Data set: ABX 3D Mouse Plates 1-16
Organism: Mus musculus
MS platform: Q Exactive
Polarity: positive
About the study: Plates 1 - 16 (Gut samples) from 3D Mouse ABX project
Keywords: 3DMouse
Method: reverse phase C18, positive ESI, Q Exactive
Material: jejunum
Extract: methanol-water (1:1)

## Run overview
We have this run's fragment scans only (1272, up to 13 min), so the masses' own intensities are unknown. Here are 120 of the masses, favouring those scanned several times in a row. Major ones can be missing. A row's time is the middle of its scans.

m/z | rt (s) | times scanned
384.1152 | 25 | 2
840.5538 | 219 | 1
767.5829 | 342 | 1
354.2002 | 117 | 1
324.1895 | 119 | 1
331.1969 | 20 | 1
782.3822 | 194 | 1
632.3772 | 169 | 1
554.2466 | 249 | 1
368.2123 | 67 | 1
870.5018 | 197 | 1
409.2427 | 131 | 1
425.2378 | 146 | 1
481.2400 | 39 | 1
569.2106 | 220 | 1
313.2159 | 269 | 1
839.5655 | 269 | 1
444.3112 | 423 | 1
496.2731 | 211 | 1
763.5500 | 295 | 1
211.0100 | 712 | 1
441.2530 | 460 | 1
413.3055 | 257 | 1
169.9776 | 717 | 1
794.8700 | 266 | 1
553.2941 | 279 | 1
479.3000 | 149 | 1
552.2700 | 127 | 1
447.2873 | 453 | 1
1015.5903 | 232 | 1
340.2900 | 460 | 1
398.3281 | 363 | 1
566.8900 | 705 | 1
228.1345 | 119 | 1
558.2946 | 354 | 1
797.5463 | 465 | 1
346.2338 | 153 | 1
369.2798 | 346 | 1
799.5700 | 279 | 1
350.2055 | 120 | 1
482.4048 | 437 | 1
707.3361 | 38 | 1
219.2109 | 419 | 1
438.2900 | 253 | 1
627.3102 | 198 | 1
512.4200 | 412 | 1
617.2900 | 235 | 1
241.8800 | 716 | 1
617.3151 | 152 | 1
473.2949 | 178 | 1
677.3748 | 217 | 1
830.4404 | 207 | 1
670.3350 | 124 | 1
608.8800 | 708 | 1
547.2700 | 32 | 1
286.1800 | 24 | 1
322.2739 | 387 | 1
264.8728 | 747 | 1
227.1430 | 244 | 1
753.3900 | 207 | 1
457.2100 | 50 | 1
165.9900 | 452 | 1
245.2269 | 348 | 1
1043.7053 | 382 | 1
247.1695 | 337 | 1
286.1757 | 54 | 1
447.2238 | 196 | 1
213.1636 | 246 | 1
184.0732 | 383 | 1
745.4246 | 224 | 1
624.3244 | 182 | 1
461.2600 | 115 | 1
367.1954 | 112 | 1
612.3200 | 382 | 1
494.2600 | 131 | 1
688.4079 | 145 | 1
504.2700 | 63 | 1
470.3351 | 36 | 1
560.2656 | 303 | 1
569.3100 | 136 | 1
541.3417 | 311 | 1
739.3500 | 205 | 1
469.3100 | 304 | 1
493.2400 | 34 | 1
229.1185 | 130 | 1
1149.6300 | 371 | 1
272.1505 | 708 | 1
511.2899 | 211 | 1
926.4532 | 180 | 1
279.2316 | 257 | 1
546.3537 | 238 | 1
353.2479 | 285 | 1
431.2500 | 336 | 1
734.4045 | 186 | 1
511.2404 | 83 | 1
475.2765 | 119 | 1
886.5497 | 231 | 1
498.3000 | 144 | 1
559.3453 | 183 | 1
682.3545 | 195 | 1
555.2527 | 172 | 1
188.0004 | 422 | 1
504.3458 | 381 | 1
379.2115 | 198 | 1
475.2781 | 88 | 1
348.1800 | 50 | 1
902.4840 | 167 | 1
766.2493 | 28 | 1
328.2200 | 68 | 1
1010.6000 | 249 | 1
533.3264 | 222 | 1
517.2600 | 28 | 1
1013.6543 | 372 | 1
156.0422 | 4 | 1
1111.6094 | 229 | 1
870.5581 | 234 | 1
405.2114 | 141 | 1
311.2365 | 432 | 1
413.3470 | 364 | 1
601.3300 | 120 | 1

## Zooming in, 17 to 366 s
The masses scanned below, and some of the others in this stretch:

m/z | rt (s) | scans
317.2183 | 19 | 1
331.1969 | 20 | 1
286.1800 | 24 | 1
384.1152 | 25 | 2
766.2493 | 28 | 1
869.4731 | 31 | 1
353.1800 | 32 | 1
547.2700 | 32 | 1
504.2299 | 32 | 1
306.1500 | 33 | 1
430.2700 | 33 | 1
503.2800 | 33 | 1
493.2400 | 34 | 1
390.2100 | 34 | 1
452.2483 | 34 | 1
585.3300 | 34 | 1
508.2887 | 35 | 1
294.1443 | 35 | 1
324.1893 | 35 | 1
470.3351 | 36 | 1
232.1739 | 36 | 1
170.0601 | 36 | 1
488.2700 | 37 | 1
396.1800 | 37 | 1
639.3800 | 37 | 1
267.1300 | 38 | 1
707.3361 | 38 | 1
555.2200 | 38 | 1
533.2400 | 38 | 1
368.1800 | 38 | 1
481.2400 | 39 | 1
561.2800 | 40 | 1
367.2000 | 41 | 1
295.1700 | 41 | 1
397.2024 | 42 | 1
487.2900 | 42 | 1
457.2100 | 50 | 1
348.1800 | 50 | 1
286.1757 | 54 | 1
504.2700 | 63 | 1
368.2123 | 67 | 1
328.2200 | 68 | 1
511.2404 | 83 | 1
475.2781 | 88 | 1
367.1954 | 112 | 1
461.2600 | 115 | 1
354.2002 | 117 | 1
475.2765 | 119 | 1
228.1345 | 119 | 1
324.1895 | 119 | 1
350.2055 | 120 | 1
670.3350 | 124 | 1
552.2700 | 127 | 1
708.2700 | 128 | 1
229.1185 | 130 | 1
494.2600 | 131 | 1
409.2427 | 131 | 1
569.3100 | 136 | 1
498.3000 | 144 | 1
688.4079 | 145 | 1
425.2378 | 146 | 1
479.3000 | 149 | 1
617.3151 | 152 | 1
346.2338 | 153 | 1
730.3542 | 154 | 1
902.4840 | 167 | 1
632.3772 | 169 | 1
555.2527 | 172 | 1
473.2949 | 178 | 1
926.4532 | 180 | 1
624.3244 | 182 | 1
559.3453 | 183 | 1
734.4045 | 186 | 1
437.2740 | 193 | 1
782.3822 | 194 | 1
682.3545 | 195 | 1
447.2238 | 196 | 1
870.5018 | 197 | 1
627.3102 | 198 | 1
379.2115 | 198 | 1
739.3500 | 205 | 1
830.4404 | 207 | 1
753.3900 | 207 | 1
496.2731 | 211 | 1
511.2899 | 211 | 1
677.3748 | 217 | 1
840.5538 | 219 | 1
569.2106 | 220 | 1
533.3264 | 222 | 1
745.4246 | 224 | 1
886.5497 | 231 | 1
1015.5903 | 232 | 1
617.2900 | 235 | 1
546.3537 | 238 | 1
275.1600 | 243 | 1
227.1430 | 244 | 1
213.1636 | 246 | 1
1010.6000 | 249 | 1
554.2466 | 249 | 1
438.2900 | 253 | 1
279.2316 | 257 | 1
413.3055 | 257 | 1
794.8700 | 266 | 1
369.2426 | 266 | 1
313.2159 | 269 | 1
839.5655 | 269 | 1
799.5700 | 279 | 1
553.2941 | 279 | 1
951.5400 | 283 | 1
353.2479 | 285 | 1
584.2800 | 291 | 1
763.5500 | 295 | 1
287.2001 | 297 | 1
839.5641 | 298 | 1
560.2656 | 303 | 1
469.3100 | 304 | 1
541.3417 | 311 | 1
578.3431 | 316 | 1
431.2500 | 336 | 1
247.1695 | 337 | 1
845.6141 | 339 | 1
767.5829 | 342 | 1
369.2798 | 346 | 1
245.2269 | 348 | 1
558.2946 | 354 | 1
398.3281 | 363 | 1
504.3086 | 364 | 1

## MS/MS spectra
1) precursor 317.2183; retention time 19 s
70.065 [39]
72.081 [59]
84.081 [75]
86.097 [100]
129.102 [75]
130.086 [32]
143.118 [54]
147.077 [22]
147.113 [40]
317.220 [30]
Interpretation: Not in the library, but it fragments like leucylvalyllysine (CC(C)CC(N)C(=O)NC(C(=O)NC(CCCCN)C(=O)O)C(C)C) offset by -42.0470 = -C3H6. That gives C14H28N4O4 ([M+H]+). Treat the relationship as a lead only.
Fragment ions:
  70.065 = C4H8N+
  72.081 = C4H10N+
  84.081 = C5H10N+
  86.097 = C5H12N+
  130.086 = C6H12NO2+ (loss of C8H17N3O2)
  143.118 = C7H15N2O+ (loss of C7H14N2O3)
  147.077 = C5H11N2O3+ (loss of C9H18N2O)
  147.113 = C6H15N2O2+ (loss of C8H14N2O2)
  317.220 = precursor

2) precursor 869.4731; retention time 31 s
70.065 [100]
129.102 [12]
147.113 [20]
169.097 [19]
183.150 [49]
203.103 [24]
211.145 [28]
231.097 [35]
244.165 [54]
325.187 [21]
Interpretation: [M+H]+ of C38H64N10O13; a weak lead is CC(C)CC(NC(=O)C1CCCN1C(=O)C(C)NC(=O)C(CCC(=O)O)NC(=O)C(N)C(C)O)C(=O)NC(CC(N)=O)C(=O)N1CCCC1C(=O)NC(CCCCN)C(=O)O or something close to it. (p = 0.50). Class: Polypeptides.
Ranked candidates for C38H64N10O13 [M+H]+:
  CC(C)CC(NC(=O)C1CCCN1C(=O)C(C)NC(=O)C(CCC(=O)O)NC(=O)C(N)C(C)O)C(=O)NC(CC(N)=O)C(=O)N1CCCC1C(=O)NC(CCCCN)C(=O)O (26%)
  CCC(C)C(NC(=O)C1CCCN1C(=O)C(C)NC(=O)C(CCC(=O)O)NC(=O)C(N)C(C)O)C(=O)NC(CC(N)=O)C(=O)N1CCCC1C(=O)NC(CCCCN)C(=O)O (in silico) (3%)
  not listed (71%)
Fragment ions:
  70.065 = C4H8N+
  147.113 = C6H15N2O2+
  169.097 = C8H13N2O2+
  183.150 = C10H19N2O+
  203.103 = C8H15N2O4+
  211.145 = C11H19N2O2+
  231.097 = C9H15N2O5+
  244.165 = C11H22N3O3+

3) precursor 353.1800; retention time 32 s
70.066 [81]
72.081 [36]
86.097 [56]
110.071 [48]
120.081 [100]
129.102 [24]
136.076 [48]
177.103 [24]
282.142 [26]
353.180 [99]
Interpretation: Likely formula C14H26N4O5 ([M+Na]+, ion C14H26N4NaO5+). Another ion of the same compound would help confirm this. (p = 0.87).
Fragment ions:
  70.066 = C4H8N+
  72.081 = C4H10N+
  86.097 = C5H12N+
  110.071 = C5H8N3+
  120.081 = C8H10N+
  136.076 = C8H10NO+
  177.103 = C10H13N2O+
  282.142 = C11H21N3NaO4+ (loss of C3H5NO)
  353.180 = precursor

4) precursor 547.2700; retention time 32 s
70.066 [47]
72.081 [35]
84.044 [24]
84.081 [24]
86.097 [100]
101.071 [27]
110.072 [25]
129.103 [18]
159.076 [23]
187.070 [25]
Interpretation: Likely formula C22H38N6O10 ([M+H]+, ion C22H39N6O10+). This scan alone may not settle the call. (p = 0.88).
Fragment ions:
  70.066 = C4H8N+
  72.081 = C4H10N+
  84.044 = C4H6NO+
  84.081 = C5H10N+
  86.097 = C5H12N+
  101.071 = C4H9N2O+
  110.072 = C5H8N3+
  159.076 = C6H11N2O3+
  187.070 = C5H9N5O3+•

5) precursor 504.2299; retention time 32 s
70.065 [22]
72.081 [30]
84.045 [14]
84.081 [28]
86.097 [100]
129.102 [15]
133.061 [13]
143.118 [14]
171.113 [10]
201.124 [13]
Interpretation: Ion formula probably C20H34N5O10+. (p = 0.75).
Fragment ions:
  70.065 = C4H8N+
  72.081 = C4H10N+
  84.045 = C4H6NO+
  84.081 = C5H10N+
  86.097 = C5H12N+
  133.061 = C4H9N2O3+
  143.118 = C7H15N2O+
  171.113 = C8H15N2O2+
  201.124 = C9H17N2O3+

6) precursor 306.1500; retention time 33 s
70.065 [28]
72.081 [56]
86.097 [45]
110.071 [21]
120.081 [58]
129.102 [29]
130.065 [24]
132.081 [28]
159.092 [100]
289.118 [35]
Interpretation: Fragments with one fitting formula: 159.092 C10H11N2+, 132.081 C9H10N+, 130.065 C9H8N+, 120.081 C8H10N+, 110.071 C5H8N3+, 86.097 C5H12N+, 72.081 C4H10N+, 70.065 C4H8N+. Commonly read as 159.092 (tryptophan immonium), 130.065 (indole methylene), 120.081 (phenylalanine immonium), though other structures fit. No formula scored well. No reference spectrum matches.

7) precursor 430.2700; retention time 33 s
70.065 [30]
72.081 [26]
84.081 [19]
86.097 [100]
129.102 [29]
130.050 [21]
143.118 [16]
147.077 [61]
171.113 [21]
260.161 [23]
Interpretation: Candidate ion formulas, none certain: C24H36N3O4+ 0.58. The first would be C24H35N3O4 as [M+H]+. Under C24H36N3O4+: assigned ions: 260.161 C11H22N3O4+, 171.113 C8H15N2O2+, 147.077 C5H11N2O3+, 143.118 C7H15N2O+, 130.050 C5H8NO3+, 86.097 C5H12N+, 84.081 C5H10N+, 72.081 C4H10N+, 70.065 C4H8N+. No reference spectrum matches.

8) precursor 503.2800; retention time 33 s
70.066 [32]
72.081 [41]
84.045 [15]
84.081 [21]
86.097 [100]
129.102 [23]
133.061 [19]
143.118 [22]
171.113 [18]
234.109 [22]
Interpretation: Ion formula probably C21H39N6O8+. Another ion of the same compound would help confirm this. (p = 0.65).
Fragment ions:
  70.066 = C4H8N+
  72.081 = C4H10N+
  84.045 = C4H6NO+
  84.081 = C5H10N+
  86.097 = C5H12N+
  133.061 = C4H9N2O3+
  143.118 = C7H15N2O+
  171.113 = C8H15N2O2+
  234.109 = C8H16N3O5+

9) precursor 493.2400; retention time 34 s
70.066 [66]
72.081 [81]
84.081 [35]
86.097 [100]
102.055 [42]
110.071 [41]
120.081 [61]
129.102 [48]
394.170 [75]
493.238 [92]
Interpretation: Likely formula C20H34N6O7 ([M+Na]+, ion C20H34N6NaO7+). (p = 0.79). Class: Polypeptides. This scan alone may not settle the call.
Fragment ions:
  70.066 = C4H8N+
  72.081 = C4H10N+
  84.081 = C5H10N+
  86.097 = C5H12N+
  102.055 = C4H8NO2+
  110.071 = C5H8N3+
  120.081 = C8H10N+
  394.170 = C15H25N5NaO6+ (loss of C5H9NO)
  493.238 = precursor

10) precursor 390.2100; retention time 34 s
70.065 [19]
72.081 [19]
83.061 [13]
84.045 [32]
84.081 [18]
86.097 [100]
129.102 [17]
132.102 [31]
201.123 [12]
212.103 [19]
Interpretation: Fragments with one fitting formula: 132.102 C6H14NO2+, 86.097 C5H12N+, 84.081 C5H10N+, 84.045 C4H6NO+, 83.061 C4H7N2+, 72.081 C4H10N+, 70.065 C4H8N+. Commonly read as 86.097 (leucine or isoleucine immonium), 84.081 (lysine or pipecolate immonium), 84.045 (glutamate or glutamine fragment), though other structures fit. Candidate ion formulas, none certain: C14H28N7O6+ 0.16. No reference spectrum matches.

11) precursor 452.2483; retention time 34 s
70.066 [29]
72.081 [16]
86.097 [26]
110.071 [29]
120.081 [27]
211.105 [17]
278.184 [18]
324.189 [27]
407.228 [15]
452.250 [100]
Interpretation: Likely formula C19H35N5O6 ([M+Na]+, ion C19H35N5NaO6+). (p = 0.74).
Fragment ions:
  70.066 = C4H8N+
  72.081 = C4H10N+
  86.097 = C5H12N+
  110.071 = C5H8N3+
  120.081 = C8H10N+
  211.105 = C8H16N2NaO3+
  278.184 = C13H25N3NaO2+ (loss of C6H10N2O4)
  407.228 = C18H32N4NaO5+ (loss of CH3NO)
  452.250 = precursor

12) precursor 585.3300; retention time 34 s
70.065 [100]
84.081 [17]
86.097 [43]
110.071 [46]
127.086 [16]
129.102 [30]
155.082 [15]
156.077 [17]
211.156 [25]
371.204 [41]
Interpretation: Fragments with one fitting formula: 156.077 C6H10N3O2+, 155.082 C7H11N2O2+, 110.071 C5H8N3+, 86.097 C5H12N+, 84.081 C5H10N+, 70.065 C4H8N+. Commonly read as 110.071 (histidine immonium), 86.097 (leucine or isoleucine immonium), 84.081 (lysine or pipecolate immonium), though other structures fit. No formula scored well. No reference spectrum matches.

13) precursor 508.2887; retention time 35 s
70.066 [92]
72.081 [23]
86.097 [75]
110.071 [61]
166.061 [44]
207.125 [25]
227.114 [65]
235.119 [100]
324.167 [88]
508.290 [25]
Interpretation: Likely formula C23H37N7O6 ([M+H]+, ion C23H38N7O6+). (p = 0.86). Class: Polypeptides.
Fragment ions:
  70.066 = C4H8N+
  72.081 = C4H10N+
  86.097 = C5H12N+
  110.071 = C5H8N3+
  166.061 = C7H8N3O2+
  207.125 = C10H15N4O+
  227.114 = C9H15N4O3+
  235.119 = C11H15N4O2+
  324.167 = C14H22N5O4+ (loss of C9H16N2O2)
  508.290 = precursor

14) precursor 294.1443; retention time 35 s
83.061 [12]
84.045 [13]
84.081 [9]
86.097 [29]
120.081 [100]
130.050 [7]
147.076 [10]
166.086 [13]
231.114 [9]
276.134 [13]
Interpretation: [M+H]+ of C14H19N3O4; a weak lead is Gln-Phe, NC(=O)CCC(N)C(=O)NC(Cc1ccccc1)C(=O)O or something close to it. (p = 0.52). Class: Carboxylic acids and derivatives.
Ranked candidates for C14H19N3O4 [M+H]+:
  Gln-Phe, NC(=O)CCC(N)C(=O)NC(Cc1ccccc1)C(=O)O (42%)
  Phe-Gln, NC(=O)CCC(NC(=O)C(N)Cc1ccccc1)C(=O)O (3%)
  not listed (55%)
Fragment ions:
  83.061 = C4H7N2+
  84.045 = C4H6NO+
  84.081 = C5H10N+
  86.097 = C5H12N+
  120.081 = C8H10N+ (loss of C6H10N2O4)
  130.050 = C5H8NO3+ (loss of C9H12N2O)
  147.076 = C5H11N2O3+ (loss of C9H9NO)
  166.086 = C9H12NO2+ (loss of C5H8N2O2)
  231.114 = C13H15N2O2+ (loss of CH5NO2)
  276.134 = C14H18N3O3+ (loss of H2O)

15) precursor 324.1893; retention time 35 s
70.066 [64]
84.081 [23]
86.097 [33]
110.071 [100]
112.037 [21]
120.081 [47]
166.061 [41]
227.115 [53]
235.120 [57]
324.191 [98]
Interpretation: Fragments with one fitting formula: 120.081 C8H10N+, 110.071 C5H8N3+, 86.097 C5H12N+, 84.081 C5H10N+, 70.066 C4H8N+. Commonly read as 120.081 (phenylalanine immonium), 110.071 (histidine immonium), 86.097 (leucine or isoleucine immonium), though other structures fit. No formula scored well. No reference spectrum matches.

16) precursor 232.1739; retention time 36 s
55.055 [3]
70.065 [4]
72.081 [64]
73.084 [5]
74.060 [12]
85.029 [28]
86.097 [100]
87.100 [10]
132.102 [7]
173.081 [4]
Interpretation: Likely formula C11H22N2O3 ([M+H]+, ion C11H23N2O3+). (p = 0.91) Class: Carboxylic acids and derivatives. The selected precursor is its M+1 isotope peak.

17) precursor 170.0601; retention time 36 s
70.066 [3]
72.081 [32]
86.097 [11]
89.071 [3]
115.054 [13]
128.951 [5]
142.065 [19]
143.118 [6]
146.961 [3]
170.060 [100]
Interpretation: Ion formula C11H8NO+; adduct and structure open.

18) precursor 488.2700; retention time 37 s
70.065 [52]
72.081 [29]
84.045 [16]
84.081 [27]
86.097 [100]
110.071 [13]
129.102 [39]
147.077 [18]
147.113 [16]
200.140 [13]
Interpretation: Ion formula probably C21H38N5O8+. (p = 0.68).
Fragment ions:
  70.065 = C4H8N+
  72.081 = C4H10N+
  84.045 = C4H6NO+
  84.081 = C5H10N+
  86.097 = C5H12N+
  110.071 = C5H8N3+
  147.077 = C5H11N2O3+
  147.113 = C6H15N2O2+
  200.140 = C9H18N3O2+

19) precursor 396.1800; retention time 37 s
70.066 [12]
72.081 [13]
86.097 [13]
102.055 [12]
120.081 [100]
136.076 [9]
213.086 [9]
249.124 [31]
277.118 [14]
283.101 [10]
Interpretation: Ion formula probably C15H30N3O7S+. Another ion of the same compound would help confirm this. (p = 0.68).
Fragment ions:
  70.066 = C4H8N+
  72.081 = C4H10N+
  86.097 = C5H12N+
  102.055 = C4H8NO2+
  120.081 = C8H10N+
  136.076 = C8H10NO+
  213.086 = C9H13N2O4+
  249.124 = C13H17N2O3+
  277.118 = C14H17N2O4+
  283.101 = C14H19O4S+

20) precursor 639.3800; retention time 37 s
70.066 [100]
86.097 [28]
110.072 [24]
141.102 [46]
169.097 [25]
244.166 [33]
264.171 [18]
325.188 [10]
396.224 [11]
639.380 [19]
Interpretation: [M+H]+ of C29H50N8O8; a weak lead is CC(C)CC(NC(=O)C1CCCN1C(=O)C(C)N)C(=O)NC(CC(N)=O)C(=O)N1CCCC1C(=O)NC(CCCCN)C(=O)O or something close to it. (p = 0.52). Class: Peptidomimetics.
Ranked candidates for C29H50N8O8 [M+H]+:
  CC(C)CC(NC(=O)C1CCCN1C(=O)C(C)N)C(=O)NC(CC(N)=O)C(=O)N1CCCC1C(=O)NC(CCCCN)C(=O)O (18%)
  not listed (82%)
Fragment ions:
  70.066 = C4H8N+
  86.097 = C5H12N+
  110.072 = C5H8N3+
  141.102 = C7H13N2O+
  169.097 = C8H13N2O2+
  244.166 = C11H22N3O3+
  264.171 = C14H22N3O2+
  396.224 = C18H30N5O5+
  639.380 = precursor

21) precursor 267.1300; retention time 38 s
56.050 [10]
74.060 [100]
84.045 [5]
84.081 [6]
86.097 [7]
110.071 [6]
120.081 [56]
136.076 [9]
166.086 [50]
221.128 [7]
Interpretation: Fragments with one fitting formula: 86.097 C5H12N+, 84.081 C5H10N+, 84.045 C4H6NO+, 74.060 C3H8NO+, 56.050 C3H6N+. No formula scored well. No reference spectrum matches.

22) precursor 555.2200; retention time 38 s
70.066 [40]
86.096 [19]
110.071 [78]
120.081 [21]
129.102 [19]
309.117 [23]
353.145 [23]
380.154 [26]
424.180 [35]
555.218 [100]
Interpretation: Fragments with one fitting formula: 120.081 C8H10N+, 110.071 C5H8N3+, 86.096 C5H12N+, 70.066 C4H8N+. Commonly read as 120.081 (phenylalanine immonium), 110.071 (histidine immonium), 86.096 (leucine or isoleucine immonium), though other structures fit. No formula scored well. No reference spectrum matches.

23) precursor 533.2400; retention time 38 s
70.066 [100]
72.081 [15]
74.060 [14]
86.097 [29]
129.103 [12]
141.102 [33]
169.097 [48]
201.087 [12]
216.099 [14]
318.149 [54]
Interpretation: Likely formula C21H36N6O8S ([M+H]+, ion C21H37N6O8S+). (p = 0.75).
Ranked candidates for C21H36N6O8S [M+H]+:
  CSCCC(NC(=O)C(C)NC(=O)C1CCCN1C(=O)C(NC(=O)C(N)CC(N)=O)C(C)O)C(=O)O (in silico) (11%)
  not listed (89%)
Fragment ions:
  70.066 = C4H8N+
  72.081 = C4H10N+
  74.060 = C3H8NO+
  86.097 = C5H12N+
  141.102 = C7H13N2O+
  169.097 = C8H13N2O2+
  201.087 = C8H13N2O4+
  216.099 = C8H14N3O4+
  318.149 = C13H24N3O4S+

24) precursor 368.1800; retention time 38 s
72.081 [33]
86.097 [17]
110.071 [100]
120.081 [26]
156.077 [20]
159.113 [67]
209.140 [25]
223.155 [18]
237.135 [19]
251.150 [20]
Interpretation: Ion formula probably C17H26N3O6+. Another ion of the same compound would help confirm this. (p = 0.52).
Fragment ions:
  72.081 = C4H10N+
  86.097 = C5H12N+
  110.071 = C5H8N3+
  120.081 = C8H10N+
  156.077 = C6H10N3O2+
  159.113 = C7H15N2O2+
  237.135 = C10H21O6+ (loss of C7H5N3)
  251.150 = C11H23O6+ (loss of C6H3N3)

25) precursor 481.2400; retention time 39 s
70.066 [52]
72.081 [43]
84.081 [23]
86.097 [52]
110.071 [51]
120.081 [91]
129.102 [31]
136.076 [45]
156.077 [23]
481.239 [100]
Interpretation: Likely formula C19H34N6O7 ([M+Na]+, ion C19H34N6NaO7+). Another ion of the same compound would help confirm this. (p = 0.72).
Fragment ions:
  70.066 = C4H8N+
  72.081 = C4H10N+
  84.081 = C5H10N+
  86.097 = C5H12N+
  110.071 = C5H8N3+
  120.081 = C8H10N+
  136.076 = C8H10NO+
  156.077 = C6H10N3O2+
  481.239 = precursor

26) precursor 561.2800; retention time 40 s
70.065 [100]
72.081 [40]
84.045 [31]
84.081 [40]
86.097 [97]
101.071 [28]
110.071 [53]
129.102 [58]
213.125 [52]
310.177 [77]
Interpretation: Fragments with one fitting formula: 110.071 C5H8N3+, 101.071 C4H9N2O+, 86.097 C5H12N+, 84.081 C5H10N+, 84.045 C4H6NO+, 72.081 C4H10N+, 70.065 C4H8N+. Commonly read as 110.071 (histidine immonium), 86.097 (leucine or isoleucine immonium), 84.081 (lysine or pipecolate immonium), though other structures fit. No formula scored well. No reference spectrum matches.

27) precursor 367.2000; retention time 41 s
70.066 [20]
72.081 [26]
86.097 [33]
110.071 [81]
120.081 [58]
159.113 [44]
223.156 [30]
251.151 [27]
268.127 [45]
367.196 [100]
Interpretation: Fragments with one fitting formula: 159.113 C7H15N2O2+, 120.081 C8H10N+, 110.071 C5H8N3+, 86.097 C5H12N+, 72.081 C4H10N+, 70.066 C4H8N+. Commonly read as 120.081 (phenylalanine immonium), 110.071 (histidine immonium), 86.097 (leucine or isoleucine immonium), though other structures fit. No formula scored well. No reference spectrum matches.

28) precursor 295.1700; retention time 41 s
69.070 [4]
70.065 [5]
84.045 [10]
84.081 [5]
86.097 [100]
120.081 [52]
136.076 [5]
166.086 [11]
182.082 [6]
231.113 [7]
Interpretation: Fragments with one fitting formula: 120.081 C8H10N+, 86.097 C5H12N+, 84.045 C4H6NO+. Commonly read as 120.081 (phenylalanine immonium), 86.097 (leucine or isoleucine immonium), though other structures fit. No formula scored well. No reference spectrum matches.

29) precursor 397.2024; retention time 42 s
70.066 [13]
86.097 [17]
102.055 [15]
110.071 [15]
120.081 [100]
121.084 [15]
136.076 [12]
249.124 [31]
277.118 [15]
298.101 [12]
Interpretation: Fragments with one fitting formula: 136.076 C8H10NO+, 120.081 C8H10N+, 110.071 C5H8N3+, 102.055 C4H8NO2+, 86.097 C5H12N+, 70.066 C4H8N+. Commonly read as 120.081 (phenylalanine immonium), 110.071 (histidine immonium), 86.097 (leucine or isoleucine immonium), though other structures fit. No formula scored well. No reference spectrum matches.

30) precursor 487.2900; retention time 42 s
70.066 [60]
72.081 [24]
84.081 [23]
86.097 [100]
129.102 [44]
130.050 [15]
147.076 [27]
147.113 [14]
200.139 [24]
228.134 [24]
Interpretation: Ion formula probably C21H39N6O7+. This scan alone may not settle the call. (p = 0.69).
Fragment ions:
  70.066 = C4H8N+
  72.081 = C4H10N+
  84.081 = C5H10N+
  86.097 = C5H12N+
  130.050 = C5H8NO3+
  147.076 = C5H11N2O3+
  147.113 = C6H15N2O2+
  200.139 = C9H18N3O2+

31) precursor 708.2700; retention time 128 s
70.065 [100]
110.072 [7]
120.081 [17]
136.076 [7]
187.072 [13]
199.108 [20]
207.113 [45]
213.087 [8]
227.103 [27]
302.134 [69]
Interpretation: Fragments with one fitting formula: 136.076 C8H10NO+, 120.081 C8H10N+, 110.072 C5H8N3+, 70.065 C4H8N+. Commonly read as 120.081 (phenylalanine immonium), 70.065 (proline immonium), though other structures fit. No formula scored well. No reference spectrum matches.

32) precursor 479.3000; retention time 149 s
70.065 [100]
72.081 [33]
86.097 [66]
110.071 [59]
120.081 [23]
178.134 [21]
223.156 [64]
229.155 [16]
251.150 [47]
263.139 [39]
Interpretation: Likely formula C23H38N6O5 ([M+H]+, ion C23H39N6O5+). This scan alone may not settle the call. (p = 0.82).
Fragment ions:
  70.065 = C4H8N+
  72.081 = C4H10N+
  86.097 = C5H12N+
  110.071 = C5H8N3+
  120.081 = C8H10N+
  178.134 = C10H16N3+
  223.156 = C11H19N4O+
  229.155 = C11H21N2O3+
  251.150 = C12H19N4O2+
  263.139 = C14H19N2O3+

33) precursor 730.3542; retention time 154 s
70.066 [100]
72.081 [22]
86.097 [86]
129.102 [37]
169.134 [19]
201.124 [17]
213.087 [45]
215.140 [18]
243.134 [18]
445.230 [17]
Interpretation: Fragments with one fitting formula: 169.134 C9H17N2O+, 86.097 C5H12N+, 72.081 C4H10N+, 70.066 C4H8N+. Commonly read as 86.097 (leucine or isoleucine immonium), 70.066 (proline immonium), though other structures fit. Candidate ion formulas, none certain: C37H52N3O12+ 0.10. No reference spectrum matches.

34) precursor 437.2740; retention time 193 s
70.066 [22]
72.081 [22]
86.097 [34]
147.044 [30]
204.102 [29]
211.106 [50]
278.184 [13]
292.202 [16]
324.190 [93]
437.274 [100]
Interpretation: Likely formula C20H38N4O5 ([M+Na]+, ion C20H38N4NaO5+). (p = 0.92).
Fragment ions:
  70.066 = C4H8N+
  72.081 = C4H10N+
  86.097 = C5H12N+
  147.044 = C9H7O2+
  204.102 = C12H14NO2+
  211.106 = C8H16N2NaO3+
  278.184 = C13H25N3NaO2+ (loss of C7H13NO3)
  292.202 = C16H26N3O2+
  324.190 = C14H27N3NaO4+ (loss of C6H11NO)
  437.274 = precursor

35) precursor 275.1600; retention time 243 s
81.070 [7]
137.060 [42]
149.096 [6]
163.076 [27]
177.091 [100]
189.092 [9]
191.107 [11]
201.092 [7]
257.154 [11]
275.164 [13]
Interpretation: Fragments with one fitting formula: 81.070 C6H9+. Candidate ion formulas, none certain: C12H23N2O5+ 0.37. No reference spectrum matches.

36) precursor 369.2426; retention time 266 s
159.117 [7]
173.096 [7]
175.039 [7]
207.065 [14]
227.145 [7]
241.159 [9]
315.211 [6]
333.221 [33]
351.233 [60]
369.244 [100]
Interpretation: Ion formula probably C24H33O3+. (p = 0.80).
Fragment ions:
  159.117 = C12H15+
  173.096 = C12H13O+ (loss of C12H20O2)
  175.039 = C10H7O3+ (loss of C14H26)
  241.159 = C17H21O+ (loss of C7H12O2)
  315.211 = C24H27+ (loss of 3 H2O)
  333.221 = C24H29O+ (loss of 2 H2O)
  351.233 = C24H31O2+ (loss of H2O)
  369.244 = precursor

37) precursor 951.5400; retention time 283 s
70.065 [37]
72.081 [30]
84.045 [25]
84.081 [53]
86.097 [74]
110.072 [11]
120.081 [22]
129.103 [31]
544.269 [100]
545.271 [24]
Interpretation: Fragments with one fitting formula: 120.081 C8H10N+, 86.097 C5H12N+, 84.081 C5H10N+, 84.045 C4H6NO+, 72.081 C4H10N+, 70.065 C4H8N+. Commonly read as 120.081 (phenylalanine immonium), 86.097 (leucine or isoleucine immonium), 84.081 (lysine or pipecolate immonium), though other structures fit. No formula scored well. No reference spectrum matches.

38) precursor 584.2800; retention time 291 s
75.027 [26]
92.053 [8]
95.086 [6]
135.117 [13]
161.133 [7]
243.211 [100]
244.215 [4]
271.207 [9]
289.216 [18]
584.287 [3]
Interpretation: Fragments with one fitting formula: 161.133 C12H17+, 135.117 C10H15+, 95.086 C7H11+. No formula scored well. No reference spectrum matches.

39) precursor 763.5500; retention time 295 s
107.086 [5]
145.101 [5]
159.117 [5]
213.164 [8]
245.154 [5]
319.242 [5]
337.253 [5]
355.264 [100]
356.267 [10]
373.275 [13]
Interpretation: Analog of *OC1CCC2(C)C(C1)CC(O)C1C2CC(O)C2(C)C(C(C)CCC(=O)O)CCC12 with * = one 22:6 acyl chain; mass difference +44.0262, +C2H4O. So [M+H]+ of C48H74O7. The link is tentative.
Fragment ions:
  145.101 = C11H13+
  159.117 = C12H15+
  213.164 = C16H21+
  245.154 = C16H21O2+
  319.242 = C24H31+
  337.253 = C24H33O+
  355.264 = C24H35O2+
  373.275 = C24H37O3+

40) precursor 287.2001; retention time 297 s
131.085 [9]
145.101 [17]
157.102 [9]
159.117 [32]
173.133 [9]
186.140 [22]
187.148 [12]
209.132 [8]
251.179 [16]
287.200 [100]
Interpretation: Ion formula C19H27O2+; adduct and structure open. (p = 0.98).
Fragment ions:
  131.085 = C10H11+ (loss of C9H16O2)
  145.101 = C11H13+ (loss of C8H14O2)
  157.102 = C12H13+ (loss of C7H14O2)
  159.117 = C12H15+ (loss of C7H12O2)
  173.133 = C13H17+ (loss of C6H10O2)
  186.140 = C14H18+•
  187.148 = C14H19+ (loss of C5H8O2)
  209.132 = C16H17+
  251.179 = C19H23+ (loss of 2 H2O)
  287.200 = precursor

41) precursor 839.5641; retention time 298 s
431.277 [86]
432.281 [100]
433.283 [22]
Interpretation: Ion formula C48H80NaO10+; adduct and structure open. (p = 0.99).
Fragment ions:
  431.277 = C24H40NaO5+

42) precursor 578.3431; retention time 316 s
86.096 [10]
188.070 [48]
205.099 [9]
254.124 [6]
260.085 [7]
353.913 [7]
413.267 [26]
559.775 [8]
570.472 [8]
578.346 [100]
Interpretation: [M+Na]+ of C33H49NO6; probably Phe-CA, CC(CCC(=O)NC(Cc1ccccc1)C(=O)O)C1CCC2C3C(O)CC4CC(O)CCC4(C)C3CC(O)C12C or a near isomer. (p = 0.82). Class: Steroids and steroid derivatives.
Ranked candidates for C33H49NO6 [M+Na]+:
  Phe-CA, CC(CCC(=O)NC(Cc1ccccc1)C(=O)O)C1CCC2C3C(O)CC4CC(O)CCC4(C)C3CC(O)C12C (10%)
  not listed (90%)
Fragment ions:
  86.096 = C5H12N+
  188.070 = C11H10NO2+
  578.346 = precursor

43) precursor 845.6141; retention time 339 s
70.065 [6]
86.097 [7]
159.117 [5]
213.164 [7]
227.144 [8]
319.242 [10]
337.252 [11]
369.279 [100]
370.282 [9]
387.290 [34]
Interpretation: Ion formula C50H85O10+; adduct and structure open. (p = 0.97). Class: Steroids and steroid derivatives.
Fragment ions:
  159.117 = C12H15+
  213.164 = C16H21+
  227.144 = C16H19O+
  319.242 = C24H31+
  337.252 = C24H33O+
  369.279 = C25H37O2+
  387.290 = C25H39O3+

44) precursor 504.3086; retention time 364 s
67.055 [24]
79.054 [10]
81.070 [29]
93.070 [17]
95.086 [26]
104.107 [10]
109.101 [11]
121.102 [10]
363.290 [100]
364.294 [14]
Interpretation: [M+H]+ of LPE 20:3, C25H46NO7P. (p = 0.94).
Fragment ions:
  67.055 = C5H7+
  79.054 = C6H7+
  81.070 = C6H9+
  93.070 = C7H9+
  95.086 = C7H11+
  104.107 = C5H14NO+
  109.101 = C8H13+
  121.102 = C9H13+
  363.290 = C23H39O3+ (loss of C2H8NO4P)

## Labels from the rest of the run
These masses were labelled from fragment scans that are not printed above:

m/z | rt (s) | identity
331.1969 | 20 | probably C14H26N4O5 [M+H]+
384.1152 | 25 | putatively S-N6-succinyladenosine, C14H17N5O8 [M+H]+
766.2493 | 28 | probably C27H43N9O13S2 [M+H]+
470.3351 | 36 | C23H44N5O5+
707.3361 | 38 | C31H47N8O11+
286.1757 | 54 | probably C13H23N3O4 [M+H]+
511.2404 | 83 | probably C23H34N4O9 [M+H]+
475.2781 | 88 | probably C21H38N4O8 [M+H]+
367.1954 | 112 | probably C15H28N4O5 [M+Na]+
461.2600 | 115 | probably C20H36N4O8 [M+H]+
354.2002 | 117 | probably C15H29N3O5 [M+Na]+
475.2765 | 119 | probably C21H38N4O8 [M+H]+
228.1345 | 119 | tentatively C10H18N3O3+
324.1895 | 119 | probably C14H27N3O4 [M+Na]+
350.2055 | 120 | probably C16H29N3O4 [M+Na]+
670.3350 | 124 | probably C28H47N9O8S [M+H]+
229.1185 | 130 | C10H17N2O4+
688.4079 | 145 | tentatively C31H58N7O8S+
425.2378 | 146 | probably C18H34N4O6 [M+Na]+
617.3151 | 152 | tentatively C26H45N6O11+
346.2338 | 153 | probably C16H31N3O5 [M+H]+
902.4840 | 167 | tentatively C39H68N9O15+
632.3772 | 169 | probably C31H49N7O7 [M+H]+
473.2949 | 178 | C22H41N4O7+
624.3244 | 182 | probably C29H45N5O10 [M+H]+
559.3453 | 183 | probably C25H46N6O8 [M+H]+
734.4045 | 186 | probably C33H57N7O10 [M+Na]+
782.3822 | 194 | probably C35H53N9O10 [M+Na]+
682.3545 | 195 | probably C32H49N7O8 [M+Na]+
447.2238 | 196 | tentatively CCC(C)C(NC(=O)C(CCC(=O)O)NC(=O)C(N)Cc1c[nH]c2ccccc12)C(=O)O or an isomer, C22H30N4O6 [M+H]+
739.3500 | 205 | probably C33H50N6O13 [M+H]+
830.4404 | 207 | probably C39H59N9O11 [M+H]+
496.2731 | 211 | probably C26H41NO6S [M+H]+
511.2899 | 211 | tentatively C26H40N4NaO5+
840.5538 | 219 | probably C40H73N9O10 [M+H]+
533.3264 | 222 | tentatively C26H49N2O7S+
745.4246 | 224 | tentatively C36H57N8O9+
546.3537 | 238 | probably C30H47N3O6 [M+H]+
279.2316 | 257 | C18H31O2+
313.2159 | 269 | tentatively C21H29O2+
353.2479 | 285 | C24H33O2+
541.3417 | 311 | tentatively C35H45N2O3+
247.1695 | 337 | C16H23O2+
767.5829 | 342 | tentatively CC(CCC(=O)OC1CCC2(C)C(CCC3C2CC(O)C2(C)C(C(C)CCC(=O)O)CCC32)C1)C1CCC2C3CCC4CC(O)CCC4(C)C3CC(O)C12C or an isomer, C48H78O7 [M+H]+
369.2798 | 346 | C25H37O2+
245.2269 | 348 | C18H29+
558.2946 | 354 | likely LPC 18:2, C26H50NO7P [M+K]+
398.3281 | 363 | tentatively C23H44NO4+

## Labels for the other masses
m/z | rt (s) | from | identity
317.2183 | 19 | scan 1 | probably C14H28N4O4 [M+H]+
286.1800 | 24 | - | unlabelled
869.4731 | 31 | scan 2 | tentatively CC(C)CC(NC(=O)C1CCCN1C(=O)C(C)NC(=O)C(CCC(=O)O)NC(=O)C(N)C(C)O)C(=O)NC(CC(N)=O)C(=O)N1CCCC1C(=O)NC(CCCCN)C(=O)O or an isomer, C38H64N10O13 [M+H]+
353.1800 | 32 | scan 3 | probably C14H26N4O5 [M+Na]+
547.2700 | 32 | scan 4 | probably C22H38N6O10 [M+H]+
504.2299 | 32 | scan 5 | tentatively C20H34N5O10+
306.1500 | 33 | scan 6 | unlabelled
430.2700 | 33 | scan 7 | unlabelled
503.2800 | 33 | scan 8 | tentatively C21H39N6O8+
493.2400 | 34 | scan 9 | probably C20H34N6O7 [M+Na]+
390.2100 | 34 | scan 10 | unlabelled
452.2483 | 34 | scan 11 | probably C19H35N5O6 [M+Na]+
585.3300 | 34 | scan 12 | unlabelled
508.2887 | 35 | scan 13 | probably C23H37N7O6 [M+H]+
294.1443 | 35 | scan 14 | tentatively Gln-Phe or an isomer, C14H19N3O4 [M+H]+
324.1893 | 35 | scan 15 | unlabelled
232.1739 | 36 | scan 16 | perhaps an isotope peak of C11H23N2O3+
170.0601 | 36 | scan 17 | probably C11H8NO+
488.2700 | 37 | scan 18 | tentatively C21H38N5O8+
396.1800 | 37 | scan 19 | tentatively C15H30N3O7S+
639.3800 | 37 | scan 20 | tentatively CC(C)CC(NC(=O)C1CCCN1C(=O)C(C)N)C(=O)NC(CC(N)=O)C(=O)N1CCCC1C(=O)NC(CCCCN)C(=O)O or an isomer, C29H50N8O8 [M+H]+
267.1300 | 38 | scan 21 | unlabelled
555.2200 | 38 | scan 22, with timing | probably [M+Na]+ of the molecule that gives 533.2400 (C21H36N6O8S)
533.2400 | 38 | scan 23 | probably C21H36N6O8S [M+H]+
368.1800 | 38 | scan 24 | tentatively C17H26N3O6+
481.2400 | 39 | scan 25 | probably C19H34N6O7 [M+Na]+
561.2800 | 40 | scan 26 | unlabelled
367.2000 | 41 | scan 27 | unlabelled
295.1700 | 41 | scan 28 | unlabelled
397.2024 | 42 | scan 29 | unlabelled
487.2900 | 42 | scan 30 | tentatively C21H39N6O7+
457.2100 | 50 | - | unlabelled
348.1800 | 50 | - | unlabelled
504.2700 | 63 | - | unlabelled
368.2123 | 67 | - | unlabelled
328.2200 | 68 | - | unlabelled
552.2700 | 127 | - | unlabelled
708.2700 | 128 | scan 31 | unlabelled
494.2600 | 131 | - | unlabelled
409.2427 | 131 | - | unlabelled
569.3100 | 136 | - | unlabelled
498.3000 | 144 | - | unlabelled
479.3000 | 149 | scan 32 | probably C23H38N6O5 [M+H]+
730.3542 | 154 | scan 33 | unlabelled
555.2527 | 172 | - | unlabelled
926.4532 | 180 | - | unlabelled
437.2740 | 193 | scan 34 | probably C20H38N4O5 [M+Na]+
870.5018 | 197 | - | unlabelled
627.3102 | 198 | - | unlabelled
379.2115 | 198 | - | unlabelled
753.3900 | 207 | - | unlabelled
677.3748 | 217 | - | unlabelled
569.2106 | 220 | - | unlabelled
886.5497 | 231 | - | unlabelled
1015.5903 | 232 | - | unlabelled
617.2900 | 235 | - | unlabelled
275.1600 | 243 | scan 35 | unlabelled
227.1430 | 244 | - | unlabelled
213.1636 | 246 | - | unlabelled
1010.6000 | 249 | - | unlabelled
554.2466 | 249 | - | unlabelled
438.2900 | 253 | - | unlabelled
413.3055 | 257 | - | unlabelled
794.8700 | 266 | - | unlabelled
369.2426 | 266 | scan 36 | tentatively C24H33O3+
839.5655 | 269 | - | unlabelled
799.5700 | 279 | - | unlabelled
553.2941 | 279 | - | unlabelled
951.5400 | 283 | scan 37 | unlabelled
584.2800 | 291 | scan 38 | unlabelled
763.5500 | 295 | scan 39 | probably C48H74O7 [M+H]+
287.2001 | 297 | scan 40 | C19H27O2+
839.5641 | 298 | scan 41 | C48H80NaO10+
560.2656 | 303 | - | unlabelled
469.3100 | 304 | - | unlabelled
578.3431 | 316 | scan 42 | likely Phe-CA or an isomer, C33H49NO6 [M+Na]+
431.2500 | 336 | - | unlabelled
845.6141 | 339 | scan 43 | C50H85O10+
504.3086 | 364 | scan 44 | LPE 20:3, C25H46NO7P [M+H]+

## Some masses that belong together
- At 38 s, 2 masses probably come from one molecule, C21H36N6O8S: 533.2400 [M+H]+ and 555.2200 [M+Na]+.